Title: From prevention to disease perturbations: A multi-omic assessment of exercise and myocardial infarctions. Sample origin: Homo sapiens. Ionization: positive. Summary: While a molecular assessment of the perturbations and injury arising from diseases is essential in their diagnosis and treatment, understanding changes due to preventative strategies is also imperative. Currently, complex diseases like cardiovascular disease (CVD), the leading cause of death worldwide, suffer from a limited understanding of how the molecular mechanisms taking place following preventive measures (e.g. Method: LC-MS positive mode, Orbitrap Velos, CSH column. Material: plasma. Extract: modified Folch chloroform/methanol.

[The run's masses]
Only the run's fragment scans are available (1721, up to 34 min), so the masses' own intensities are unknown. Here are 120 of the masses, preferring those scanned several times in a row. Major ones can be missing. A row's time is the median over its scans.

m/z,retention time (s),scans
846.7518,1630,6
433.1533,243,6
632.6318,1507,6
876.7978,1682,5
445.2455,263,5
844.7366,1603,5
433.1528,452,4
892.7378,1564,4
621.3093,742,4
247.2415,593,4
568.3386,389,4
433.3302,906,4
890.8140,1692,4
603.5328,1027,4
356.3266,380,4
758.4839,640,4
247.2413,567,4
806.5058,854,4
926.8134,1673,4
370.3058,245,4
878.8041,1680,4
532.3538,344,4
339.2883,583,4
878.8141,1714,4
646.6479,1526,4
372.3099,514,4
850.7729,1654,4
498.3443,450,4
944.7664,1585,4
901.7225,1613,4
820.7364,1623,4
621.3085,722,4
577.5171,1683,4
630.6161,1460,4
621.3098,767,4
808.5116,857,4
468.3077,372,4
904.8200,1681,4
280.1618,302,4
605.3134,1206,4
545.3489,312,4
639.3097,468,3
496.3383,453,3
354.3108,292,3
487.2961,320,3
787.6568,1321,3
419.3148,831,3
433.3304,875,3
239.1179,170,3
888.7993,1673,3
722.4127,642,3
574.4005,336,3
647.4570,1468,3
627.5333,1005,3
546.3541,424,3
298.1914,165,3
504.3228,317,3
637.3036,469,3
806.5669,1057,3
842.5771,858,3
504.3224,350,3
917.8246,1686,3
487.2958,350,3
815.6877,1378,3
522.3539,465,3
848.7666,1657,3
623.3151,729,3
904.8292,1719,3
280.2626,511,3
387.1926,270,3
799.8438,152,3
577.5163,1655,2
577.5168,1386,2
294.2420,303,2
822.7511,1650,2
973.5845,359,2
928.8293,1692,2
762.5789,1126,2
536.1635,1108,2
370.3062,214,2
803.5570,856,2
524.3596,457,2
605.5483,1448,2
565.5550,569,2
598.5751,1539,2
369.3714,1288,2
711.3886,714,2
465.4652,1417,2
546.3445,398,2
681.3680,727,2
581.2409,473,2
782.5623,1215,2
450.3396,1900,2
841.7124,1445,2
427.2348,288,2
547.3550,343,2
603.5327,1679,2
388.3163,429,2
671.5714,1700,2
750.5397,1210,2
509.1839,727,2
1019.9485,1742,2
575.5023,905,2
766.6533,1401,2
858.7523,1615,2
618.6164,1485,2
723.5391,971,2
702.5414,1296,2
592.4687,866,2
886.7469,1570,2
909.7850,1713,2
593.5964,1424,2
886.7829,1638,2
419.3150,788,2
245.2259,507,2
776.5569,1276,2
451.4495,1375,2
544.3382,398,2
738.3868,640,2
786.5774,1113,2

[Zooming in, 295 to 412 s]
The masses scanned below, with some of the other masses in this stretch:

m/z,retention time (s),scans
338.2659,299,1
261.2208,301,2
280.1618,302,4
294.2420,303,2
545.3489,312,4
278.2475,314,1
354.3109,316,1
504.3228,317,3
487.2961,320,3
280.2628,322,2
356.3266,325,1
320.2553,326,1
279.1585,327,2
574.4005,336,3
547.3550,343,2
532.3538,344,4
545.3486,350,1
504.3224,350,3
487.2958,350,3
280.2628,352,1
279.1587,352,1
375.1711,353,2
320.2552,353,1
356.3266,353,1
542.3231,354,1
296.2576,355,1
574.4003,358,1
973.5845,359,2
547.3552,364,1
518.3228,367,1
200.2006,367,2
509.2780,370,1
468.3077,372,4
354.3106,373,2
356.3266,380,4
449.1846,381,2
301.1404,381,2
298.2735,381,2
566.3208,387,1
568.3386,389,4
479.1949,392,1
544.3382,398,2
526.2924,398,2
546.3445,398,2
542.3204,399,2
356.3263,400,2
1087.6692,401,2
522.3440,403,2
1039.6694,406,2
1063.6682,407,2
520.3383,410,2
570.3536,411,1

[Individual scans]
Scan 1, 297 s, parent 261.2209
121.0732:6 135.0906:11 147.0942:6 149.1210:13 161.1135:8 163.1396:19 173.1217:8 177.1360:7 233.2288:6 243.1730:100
Tentative composition C18H29O+. A better scan would help confirm this. Some main peaks are unassigned, so the spectrum may be mixed.

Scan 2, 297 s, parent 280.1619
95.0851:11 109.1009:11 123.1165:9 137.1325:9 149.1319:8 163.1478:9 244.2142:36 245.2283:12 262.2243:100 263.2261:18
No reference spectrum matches. No formula scored well. By mass alone: 123.1165 C9H15+, 109.1009 C8H13+, 95.0851 C7H11+.

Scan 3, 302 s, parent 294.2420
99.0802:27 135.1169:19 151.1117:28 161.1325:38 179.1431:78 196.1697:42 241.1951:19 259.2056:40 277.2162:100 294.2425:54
Ion formula C18H32NO2+; adduct and structure open. Estimated probability 0.99.
Annotated peaks: 294.2425 = precursor; 277.2162 = C18H29O2+ (loss of NH3); 259.2056 = C18H27O+ (loss of H2O + NH3); 241.1951 = C18H25+ (loss of 2 H2O + NH3); 196.1697 = C12H22NO+ (loss of C6H10O); 179.1431 = C12H19O+ (loss of C6H13NO); 161.1325 = C12H17+ (loss of C6H15NO2); 151.1117 = C10H15O+ (loss of C8H17NO); 135.1169 = C10H15+ (loss of C8H17NO2); 99.0802 = C6H11O+ (loss of C12H21NO)

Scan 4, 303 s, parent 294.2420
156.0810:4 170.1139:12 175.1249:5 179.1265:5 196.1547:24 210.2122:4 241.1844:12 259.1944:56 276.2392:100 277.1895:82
Ion formula C18H32NO2+; adduct and structure open. A better scan would help confirm this. Some main peaks are unassigned, so the spectrum may be mixed.

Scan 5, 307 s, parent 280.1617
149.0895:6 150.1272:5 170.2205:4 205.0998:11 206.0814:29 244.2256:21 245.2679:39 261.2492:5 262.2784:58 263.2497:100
Tentative composition C16H23O4+. What was isolated is the M+1 isotope of that ion.

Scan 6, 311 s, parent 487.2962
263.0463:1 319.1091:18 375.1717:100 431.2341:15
[M+H]+ of C29H43O4P; best candidate, uncertain: CC(C)(C)c1cc2c(c(C(C)(C)C)c1)OP(=O)(O)Oc1c(cc(C(C)(C)C)cc1C(C)(C)C)C2. Estimated probability 0.54.
Annotated peaks: 431.2341 = C25H36O4P+ (loss of C4H8); 375.1717 = C21H28O4P+ (loss of C8H16); 319.1091 = C17H20O4P+ (loss of C12H24)
Ranked candidates for C29H43O4P [M+H]+: CC(C)(C)c1cc2c(c(C(C)(C)C)c1)OP(=O)(O)Oc1c(cc(C(C)(C)C)cc1C(C)(C)C)C2, p=0.54; CC(C)(C)c1ccc2c(C(C)(C)C)c1Cc1c(C(C)(C)C)ccc(c1C(C)(C)C)OP(=O)(O)O2, p=0.04; COP1(=O)Oc2c(cc(C(C)(C)C)cc2C(C)(C)C)-c2cc(C(C)(C)C)cc(C(C)(C)C)c2O1, p=0.04; CC(C)(C)c1cc2c(c(C(C)(C)C)c1)Cc1c(cc(C(C)(C)C)cc1C(C)(C)C)OP(=O)(O)O2, p=0.04; something else, p=0.34

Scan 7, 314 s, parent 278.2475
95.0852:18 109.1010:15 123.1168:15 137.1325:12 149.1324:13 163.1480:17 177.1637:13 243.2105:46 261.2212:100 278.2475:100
Ion formula C18H32NO+; adduct and structure open. Estimated probability 0.98.
Annotated peaks: 278.2475 = precursor; 261.2212 = C18H29O+ (loss of NH3); 243.2105 = C18H27+ (loss of H2O + NH3); 177.1637 = C13H21+ (loss of C5H11NO); 163.1480 = C12H19+ (loss of C6H13NO); 149.1324 = C11H17+ (loss of C7H15NO); 137.1325 = C10H17+ (loss of C8H15NO); 123.1168 = C9H15+ (loss of C9H17NO); 109.1010 = C8H13+ (loss of C10H19NO); 95.0852 = C7H11+ (loss of C11H21NO)

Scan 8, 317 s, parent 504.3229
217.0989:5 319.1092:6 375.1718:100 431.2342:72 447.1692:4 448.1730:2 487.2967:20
Comes out with scan 6, and the two masses fit one molecule, C29H43O4P, as [M+H]+ there and [M+NH4]+ here. So this ion is probably C29H47NO4P+.
Annotated peaks: 487.2967 = C29H44O4P+ (loss of NH3); 431.2342 = C25H36O4P+ (loss of C4H11N); 375.1718 = C21H28O4P+ (loss of C8H19N); 319.1092 = C17H20O4P+ (loss of C12H27N); 217.0989 = C10H18O3P+
Ranked candidates for C29H43O4P [M+NH4]+: CC(C)(C)c1cc2c(c(C(C)(C)C)c1)OP(=O)(O)Oc1c(cc(C(C)(C)C)cc1C(C)(C)C)C2, p=0.47; something else, p=0.53

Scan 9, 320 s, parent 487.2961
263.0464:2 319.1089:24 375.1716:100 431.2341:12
[M+H]+ of C29H43O4P; best candidate, uncertain: CC(C)(C)c1cc2c(c(C(C)(C)C)c1)OP(=O)(O)Oc1c(cc(C(C)(C)C)cc1C(C)(C)C)C2. Estimated probability 0.54.
Annotated peaks: 431.2341 = C25H36O4P+ (loss of C4H8); 375.1716 = C21H28O4P+ (loss of C8H16); 319.1089 = C17H20O4P+ (loss of C12H24)
Ranked candidates for C29H43O4P [M+H]+: CC(C)(C)c1cc2c(c(C(C)(C)C)c1)OP(=O)(O)Oc1c(cc(C(C)(C)C)cc1C(C)(C)C)C2, p=0.54; CC(C)(C)c1ccc2c(C(C)(C)C)c1Cc1c(C(C)(C)C)ccc(c1C(C)(C)C)OP(=O)(O)O2, p=0.04; COP1(=O)Oc2c(cc(C(C)(C)C)cc2C(C)(C)C)-c2cc(C(C)(C)C)cc(C(C)(C)C)c2O1, p=0.04; CC(C)(C)c1cc2c(c(C(C)(C)C)c1)Cc1c(cc(C(C)(C)C)cc1C(C)(C)C)OP(=O)(O)O2, p=0.04; something else, p=0.34

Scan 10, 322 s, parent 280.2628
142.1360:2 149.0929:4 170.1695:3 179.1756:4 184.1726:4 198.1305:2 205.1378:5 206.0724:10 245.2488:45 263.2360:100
Ion formula C18H34NO+; adduct and structure open. Estimated probability 0.98.
Annotated peaks: 263.2360 = C18H31O+ (loss of NH3)

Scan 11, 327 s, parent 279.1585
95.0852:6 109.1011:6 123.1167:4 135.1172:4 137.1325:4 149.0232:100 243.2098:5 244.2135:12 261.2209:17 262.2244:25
Ion C16H23O4+, likely [M+H]+ of C16H22O4; structure open. Estimated probability 0.92.
Annotated peaks: 149.0232 = C8H5O3+ (loss of C8H18O); 123.1167 = C9H15+ (loss of C7H8O4); 109.1011 = C8H13+ (loss of C8H10O4); 95.0852 = C7H11+ (loss of C9H12O4)

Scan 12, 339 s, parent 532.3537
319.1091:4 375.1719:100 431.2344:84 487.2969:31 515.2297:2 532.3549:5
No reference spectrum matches. Candidate ion formulas, none certain: C31H51NO4P+, score 0.24. Losses from the precursor: C2H7N to 487.2969.

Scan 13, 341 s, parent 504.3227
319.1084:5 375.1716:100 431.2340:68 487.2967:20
Tentative composition C29H47NO4P+. Estimated probability 0.59.
Annotated peaks: 487.2967 = C29H44O4P+ (loss of NH3); 431.2340 = C25H36O4P+ (loss of C4H11N); 375.1716 = C21H28O4P+ (loss of C8H19N); 319.1084 = C17H20O4P+ (loss of C12H27N)
Ranked candidates for C29H43O4P [M+NH4]+: CC(C)(C)c1cc2c(c(C(C)(C)C)c1)OP(=O)(O)Oc1c(cc(C(C)(C)C)cc1C(C)(C)C)C2, p=0.47; something else, p=0.53

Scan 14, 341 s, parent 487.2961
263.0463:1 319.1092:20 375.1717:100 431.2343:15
[M+H]+ of C29H43O4P; best candidate, uncertain: CC(C)(C)c1cc2c(c(C(C)(C)C)c1)OP(=O)(O)Oc1c(cc(C(C)(C)C)cc1C(C)(C)C)C2. Estimated probability 0.54.
Annotated peaks: 431.2343 = C25H36O4P+ (loss of C4H8); 375.1717 = C21H28O4P+ (loss of C8H16); 319.1092 = C17H20O4P+ (loss of C12H24)
Ranked candidates for C29H43O4P [M+H]+: CC(C)(C)c1cc2c(c(C(C)(C)C)c1)OP(=O)(O)Oc1c(cc(C(C)(C)C)cc1C(C)(C)C)C2, p=0.54; CC(C)(C)c1ccc2c(C(C)(C)C)c1Cc1c(C(C)(C)C)ccc(c1C(C)(C)C)OP(=O)(O)O2, p=0.04; COP1(=O)Oc2c(cc(C(C)(C)C)cc2C(C)(C)C)-c2cc(C(C)(C)C)cc(C(C)(C)C)c2O1, p=0.04; CC(C)(C)c1cc2c(c(C(C)(C)C)c1)Cc1c(cc(C(C)(C)C)cc1C(C)(C)C)OP(=O)(O)O2, p=0.04; something else, p=0.34

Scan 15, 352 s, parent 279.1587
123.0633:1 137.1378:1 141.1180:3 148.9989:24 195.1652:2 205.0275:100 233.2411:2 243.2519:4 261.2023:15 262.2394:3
Ion formula C16H23O4+; adduct and structure open. A better scan would help confirm this. Some main peaks are unassigned, so the spectrum may be mixed.

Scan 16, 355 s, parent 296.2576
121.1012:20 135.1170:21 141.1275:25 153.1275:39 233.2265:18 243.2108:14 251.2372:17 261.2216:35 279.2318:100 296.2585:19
Ion formula C18H34NO2+; adduct and structure open. Estimated probability 1.00.
Annotated peaks: 296.2585 = precursor; 279.2318 = C18H31O2+ (loss of NH3); 261.2216 = C18H29O+ (loss of H2O + NH3); 251.2372 = C17H31O+ (loss of CH3NO); 243.2108 = C18H27+ (loss of 2 H2O + NH3); 233.2265 = C17H29+ (loss of CH5NO2); 153.1275 = C10H17O+ (loss of C8H17NO); 141.1275 = C9H17O+ (loss of C9H17NO); 135.1170 = C10H15+ (loss of C8H19NO2); 121.1012 = C9H13+ (loss of C9H21NO2)

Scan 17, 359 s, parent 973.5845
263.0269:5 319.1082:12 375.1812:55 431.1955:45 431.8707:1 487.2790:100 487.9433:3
Tentative composition C58H87O8P2+. A better scan would help confirm this.

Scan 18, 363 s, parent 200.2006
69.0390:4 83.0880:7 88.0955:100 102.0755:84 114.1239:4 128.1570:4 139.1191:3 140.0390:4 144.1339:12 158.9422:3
Tentative composition C12H26NO+. Some main peaks are unassigned, so the spectrum may be mixed.

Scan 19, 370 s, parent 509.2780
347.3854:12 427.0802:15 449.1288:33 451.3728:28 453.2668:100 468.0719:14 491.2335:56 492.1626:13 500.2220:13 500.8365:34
Ion formula C29H43NaO4P+; adduct and structure open. Another ion of the same compound would help confirm this.

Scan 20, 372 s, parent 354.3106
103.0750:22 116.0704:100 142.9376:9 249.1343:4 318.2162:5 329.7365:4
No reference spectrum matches. Candidate ion formulas, none certain: C20H40N3O2+, score 0.49. By mass alone: 116.0704 C5H10NO2+.

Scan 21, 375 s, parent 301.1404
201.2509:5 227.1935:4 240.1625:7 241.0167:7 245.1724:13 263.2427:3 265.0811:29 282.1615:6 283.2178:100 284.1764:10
Ion formula C16H22NaO4+; adduct and structure open. Another ion of the same compound would help confirm this.

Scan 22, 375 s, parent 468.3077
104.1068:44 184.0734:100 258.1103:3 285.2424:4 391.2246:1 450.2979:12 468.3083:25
Lipid: LPC 14:0 (C22H46NO7P, [M+H]+). The spectrum gives chain length, not branching or attachment site.
Annotated peaks: 468.3083 = precursor; 450.2979 = C22H45NO6P+ (loss of H2O); 184.0734 = C5H15NO4P+; 104.1068 = C5H14NO+

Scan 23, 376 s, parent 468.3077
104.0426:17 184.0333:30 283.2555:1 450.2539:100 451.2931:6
Ion formula C22H47NO7P+; adduct and structure open. A better scan would help confirm this. Some main peaks are unassigned, so the spectrum may be mixed.

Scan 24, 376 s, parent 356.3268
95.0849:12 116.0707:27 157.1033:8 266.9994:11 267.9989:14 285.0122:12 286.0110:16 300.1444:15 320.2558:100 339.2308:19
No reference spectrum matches. No formula scored well. By mass alone: 116.0707 C5H10NO2+, 95.0849 C7H11+.

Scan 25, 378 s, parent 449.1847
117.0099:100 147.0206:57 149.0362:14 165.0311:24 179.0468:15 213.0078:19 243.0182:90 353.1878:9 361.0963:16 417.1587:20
Tentative composition C20H35O7P2+. Estimated probability 0.58.
Annotated peaks: 417.1587 = C19H31O6P2+ (loss of CH4O); 361.0963 = C15H23O6P2+ (loss of C5H12O); 353.1878 = C19H30O4P+ (loss of CH5O3P); 243.0182 = C6H13O6P2+; 213.0078 = C5H11O5P2+; 179.0468 = C6H12O4P+; 165.0311 = C5H10O4P+; 149.0362 = C5H10O3P+; 147.0206 = C5H8O3P+

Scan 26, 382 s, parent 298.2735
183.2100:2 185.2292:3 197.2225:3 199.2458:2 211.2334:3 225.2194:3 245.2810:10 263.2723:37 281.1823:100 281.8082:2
Tentative composition C18H36NO2+. A better scan would help confirm this. Some main peaks are unassigned, so the spectrum may be mixed.

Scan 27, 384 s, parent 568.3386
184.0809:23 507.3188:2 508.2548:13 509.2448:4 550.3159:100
Tentative composition C30H51NO7P+. Some main peaks are unassigned, so the spectrum may be mixed.

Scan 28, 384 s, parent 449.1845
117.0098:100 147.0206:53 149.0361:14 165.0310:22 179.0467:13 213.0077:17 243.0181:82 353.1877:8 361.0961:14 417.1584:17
Tentative composition C20H35O7P2+. Estimated probability 0.58.
Annotated peaks: 417.1584 = C19H31O6P2+ (loss of CH4O); 361.0961 = C15H23O6P2+ (loss of C5H12O); 353.1877 = C19H30O4P+ (loss of CH5O3P); 243.0181 = C6H13O6P2+; 213.0077 = C5H11O5P2+; 179.0467 = C6H12O4P+; 165.0310 = C5H10O4P+; 149.0361 = C5H10O3P+; 147.0206 = C5H8O3P+

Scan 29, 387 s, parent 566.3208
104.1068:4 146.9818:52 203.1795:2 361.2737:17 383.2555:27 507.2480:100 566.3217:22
Likely the lipid LPC 20:4 (C28H50NO7P, [M+Na]+). Estimated probability 0.85.
Annotated peaks: 566.3217 = precursor; 507.2480 = C25H41NaO7P+ (loss of C3H9N); 361.2737 = C23H37O3+; 146.9818 = C2H5NaO4P+

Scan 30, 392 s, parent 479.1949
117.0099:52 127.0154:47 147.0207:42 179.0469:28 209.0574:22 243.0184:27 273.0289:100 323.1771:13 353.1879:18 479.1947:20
Ion C21H37O8P2+, likely [M+H]+ of C21H36O8P2; structure open. Estimated probability 0.81.
Annotated peaks: 479.1947 = precursor; 353.1879 = C19H30O4P+ (loss of C2H7O4P); 323.1771 = C18H28O3P+ (loss of C3H9O5P); 273.0289 = C7H15O7P2+; 243.0184 = C6H13O6P2+; 209.0574 = C7H14O5P+; 179.0469 = C6H12O4P+; 147.0207 = C5H8O3P+; 127.0154 = C2H8O4P+
Ranked candidates for C21H36O8P2 [M+H]+: COP(=O)(OC)OCC1(CO)COP(Oc2ccc(C(C)(C)C)cc2C(C)(C)C)OC1 (in silico), p=0.13; something else, p=0.87

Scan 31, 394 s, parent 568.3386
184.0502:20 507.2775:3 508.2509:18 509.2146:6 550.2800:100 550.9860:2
Ion formula C30H51NO7P+; adduct and structure open. A better scan would help confirm this. Some main peaks are unassigned, so the spectrum may be mixed.

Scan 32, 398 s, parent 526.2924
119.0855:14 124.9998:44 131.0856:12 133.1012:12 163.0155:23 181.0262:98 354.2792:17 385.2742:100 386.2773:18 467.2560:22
Ion formula C27H45NO7P+; adduct and structure open. Estimated probability 1.00. Likely class: Glycerophospholipids.
Annotated peaks: 467.2560 = C25H40O6P+ (loss of C2H5NO); 385.2742 = C25H37O3+ (loss of C2H8NO4P); 354.2792 = C24H36NO+ (loss of C3H9O6P); 181.0262 = C5H10O5P+; 163.0155 = C5H8O4P+; 133.1012 = C10H13+; 131.0856 = C10H11+; 124.9998 = C2H6O4P+; 119.0855 = C9H11+

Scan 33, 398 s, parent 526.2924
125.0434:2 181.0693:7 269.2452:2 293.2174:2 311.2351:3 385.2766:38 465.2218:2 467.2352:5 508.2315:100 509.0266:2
Ion formula C27H45NO7P+; adduct and structure open. A better scan would help confirm this.

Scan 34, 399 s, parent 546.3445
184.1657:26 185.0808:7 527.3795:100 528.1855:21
Tentative composition C28H51NO7P+. What was isolated is the M+2 isotope of that ion.

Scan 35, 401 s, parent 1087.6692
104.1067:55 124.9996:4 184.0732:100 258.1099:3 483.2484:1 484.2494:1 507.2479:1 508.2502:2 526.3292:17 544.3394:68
Tentative composition C56H101N2O14P2+. Estimated probability 0.59.
Annotated peaks: 184.0732 = C5H15NO4P+; 104.1067 = C5H14NO+

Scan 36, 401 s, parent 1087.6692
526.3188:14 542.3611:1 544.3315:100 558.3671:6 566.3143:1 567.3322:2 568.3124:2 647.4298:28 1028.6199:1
Ion formula C56H101N2O14P2+; adduct and structure open. A better scan would help confirm this. Some main peaks are unassigned, so the spectrum may be mixed.

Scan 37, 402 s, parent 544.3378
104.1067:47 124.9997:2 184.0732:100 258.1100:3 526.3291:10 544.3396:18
LPC 20:4, C28H50NO7P, [M+H]+; lysophosphatidylcholine by its class-specific fragments.
Annotated peaks: 544.3396 = precursor; 526.3291 = C28H49NO6P+ (loss of H2O); 184.0732 = C5H15NO4P+; 104.1067 = C5H14NO+

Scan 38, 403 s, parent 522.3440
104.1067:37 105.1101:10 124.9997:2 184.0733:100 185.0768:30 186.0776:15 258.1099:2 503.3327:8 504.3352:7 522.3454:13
A weak lead: LPC 18:2, C26H50NO7P, [M+H]+. What was isolated is the M+2 isotope of that ion. Estimated probability 0.57.

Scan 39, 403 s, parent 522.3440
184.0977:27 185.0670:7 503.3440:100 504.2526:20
Tentative composition C26H51NO7P+. What was isolated is the M+2 isotope of that ion.

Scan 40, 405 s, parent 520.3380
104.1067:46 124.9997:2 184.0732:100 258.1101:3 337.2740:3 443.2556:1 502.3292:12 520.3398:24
Level 3: LPC 18:2 | C26H50NO7P | [M+H]+.
Annotated peaks: 520.3398 = precursor; 502.3292 = C26H49NO6P+ (loss of H2O); 184.0732 = C5H15NO4P+; 104.1067 = C5H14NO+

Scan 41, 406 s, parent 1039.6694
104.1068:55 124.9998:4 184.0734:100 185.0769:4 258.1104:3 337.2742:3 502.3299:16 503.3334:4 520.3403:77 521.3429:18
Elutes with scan 40, and together they fit one molecule, C26H50NO7P, as [M+H]+ there and [2M+H]+ here. That would make the ion C52H101N2O14P2+.
Annotated peaks: 184.0734 = C5H15NO4P+; 104.1068 = C5H14NO+

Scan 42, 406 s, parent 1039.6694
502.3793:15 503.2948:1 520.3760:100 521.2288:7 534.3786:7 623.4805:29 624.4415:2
Elutes with scan 40, and together they fit one molecule, C26H50NO7P, as [M+H]+ there and [2M+H]+ here. That would make the ion C52H101N2O14P2+.

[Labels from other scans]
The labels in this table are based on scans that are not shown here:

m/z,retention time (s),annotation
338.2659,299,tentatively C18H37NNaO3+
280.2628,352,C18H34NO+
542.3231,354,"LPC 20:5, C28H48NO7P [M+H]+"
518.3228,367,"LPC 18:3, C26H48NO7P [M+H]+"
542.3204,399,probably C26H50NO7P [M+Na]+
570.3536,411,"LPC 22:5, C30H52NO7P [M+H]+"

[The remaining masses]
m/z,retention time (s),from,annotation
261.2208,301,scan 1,tentatively C18H29O+ (the spectrum may be mixed)
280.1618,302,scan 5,perhaps an isotope peak of C16H23O4+
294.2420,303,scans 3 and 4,C18H32NO2+
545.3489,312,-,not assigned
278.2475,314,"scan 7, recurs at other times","C18H32NO+ (perhaps background, or a peak's tail)"
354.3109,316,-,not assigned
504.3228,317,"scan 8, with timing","probably [M+NH4]+ of the molecule that gives 487.2961 (C29H43O4P), usually a lab contaminant"
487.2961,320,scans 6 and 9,"tentatively CC(C)(C)c1cc2c(c(C(C)(C)C)c1)OP(=O)(O)Oc1c(cc(C(C)(C)C)cc1C(C)(C)C)C2, C29H43O4P [M+H]+, usually a lab contaminant"
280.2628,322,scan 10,C18H34NO+
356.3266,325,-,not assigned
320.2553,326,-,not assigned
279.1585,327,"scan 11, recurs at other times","probably C16H22O4 [M+H]+ (perhaps background, or a peak's tail)"
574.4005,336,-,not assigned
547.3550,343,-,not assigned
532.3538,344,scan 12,not assigned
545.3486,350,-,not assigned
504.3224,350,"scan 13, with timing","probably [M+NH4]+ of the molecule that gives 487.2958 (C29H43O4P), usually a lab contaminant"
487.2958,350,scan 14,"tentatively CC(C)(C)c1cc2c(c(C(C)(C)C)c1)OP(=O)(O)Oc1c(cc(C(C)(C)C)cc1C(C)(C)C)C2, C29H43O4P [M+H]+, usually a lab contaminant"
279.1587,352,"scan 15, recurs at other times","probably C16H23O4+ (the spectrum may be mixed) (perhaps background, or a peak's tail)"
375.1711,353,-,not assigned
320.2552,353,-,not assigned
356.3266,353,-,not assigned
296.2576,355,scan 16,C18H34NO2+
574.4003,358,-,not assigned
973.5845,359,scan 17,tentatively C58H87O8P2+
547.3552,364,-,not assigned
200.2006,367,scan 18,tentatively C12H26NO+ (the spectrum may be mixed)
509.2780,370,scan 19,probably C29H43NaO4P+
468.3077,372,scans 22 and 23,"LPC 14:0, C22H46NO7P [M+H]+"
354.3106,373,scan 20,not assigned
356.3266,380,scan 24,not assigned
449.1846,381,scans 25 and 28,tentatively C20H35O7P2+
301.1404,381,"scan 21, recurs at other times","probably C16H22NaO4+ (perhaps background, or a peak's tail)"
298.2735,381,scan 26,tentatively C18H36NO2+ (the spectrum may be mixed)
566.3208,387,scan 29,"likely LPC 20:4, C28H50NO7P [M+Na]+"
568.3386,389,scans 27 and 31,tentatively C30H51NO7P+ (the spectrum may be mixed)
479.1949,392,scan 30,probably C21H36O8P2 [M+H]+
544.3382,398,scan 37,"LPC 20:4, C28H50NO7P [M+H]+"
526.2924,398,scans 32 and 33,C27H45NO7P+
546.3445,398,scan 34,perhaps an isotope peak of C28H51NO7P+
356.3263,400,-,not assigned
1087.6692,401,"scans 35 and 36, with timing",probably [2M+H]+ of the molecule that gives 544.3382 (LPC 20:4)
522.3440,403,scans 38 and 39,perhaps an isotope peak of C26H51NO7P+
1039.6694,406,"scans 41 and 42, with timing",probably [2M+H]+ of the molecule that gives 520.3383 (LPC 18:2)
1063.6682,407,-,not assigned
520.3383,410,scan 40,"LPC 18:2, C26H50NO7P [M+H]+"

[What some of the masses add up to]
- At 320 s, 2 masses probably come from one molecule, tentatively CC(C)(C)c1cc2c(c(C(C)(C)C)c1)OP(=O)(O)Oc1c(cc(C(C)(C)C)cc1C(C)(C)C)C2 (C29H43O4P), usually a lab contaminant: 487.2961 [M+H]+ and 504.3228 [M+NH4]+.
- At 350 s, 2 masses probably come from one molecule, tentatively CC(C)(C)c1cc2c(c(C(C)(C)C)c1)OP(=O)(O)Oc1c(cc(C(C)(C)C)cc1C(C)(C)C)C2 (C29H43O4P), usually a lab contaminant: 487.2958 [M+H]+ and 504.3224 [M+NH4]+.
- At 398 s, 2 masses probably come from one molecule, LPC 20:4 (C28H50NO7P): 544.3382 [M+H]+ and 1087.6692 [2M+H]+.
- At 410 s, 2 masses probably come from one molecule, LPC 18:2 (C26H50NO7P): 520.3383 [M+H]+ and 1039.6694 [2M+H]+.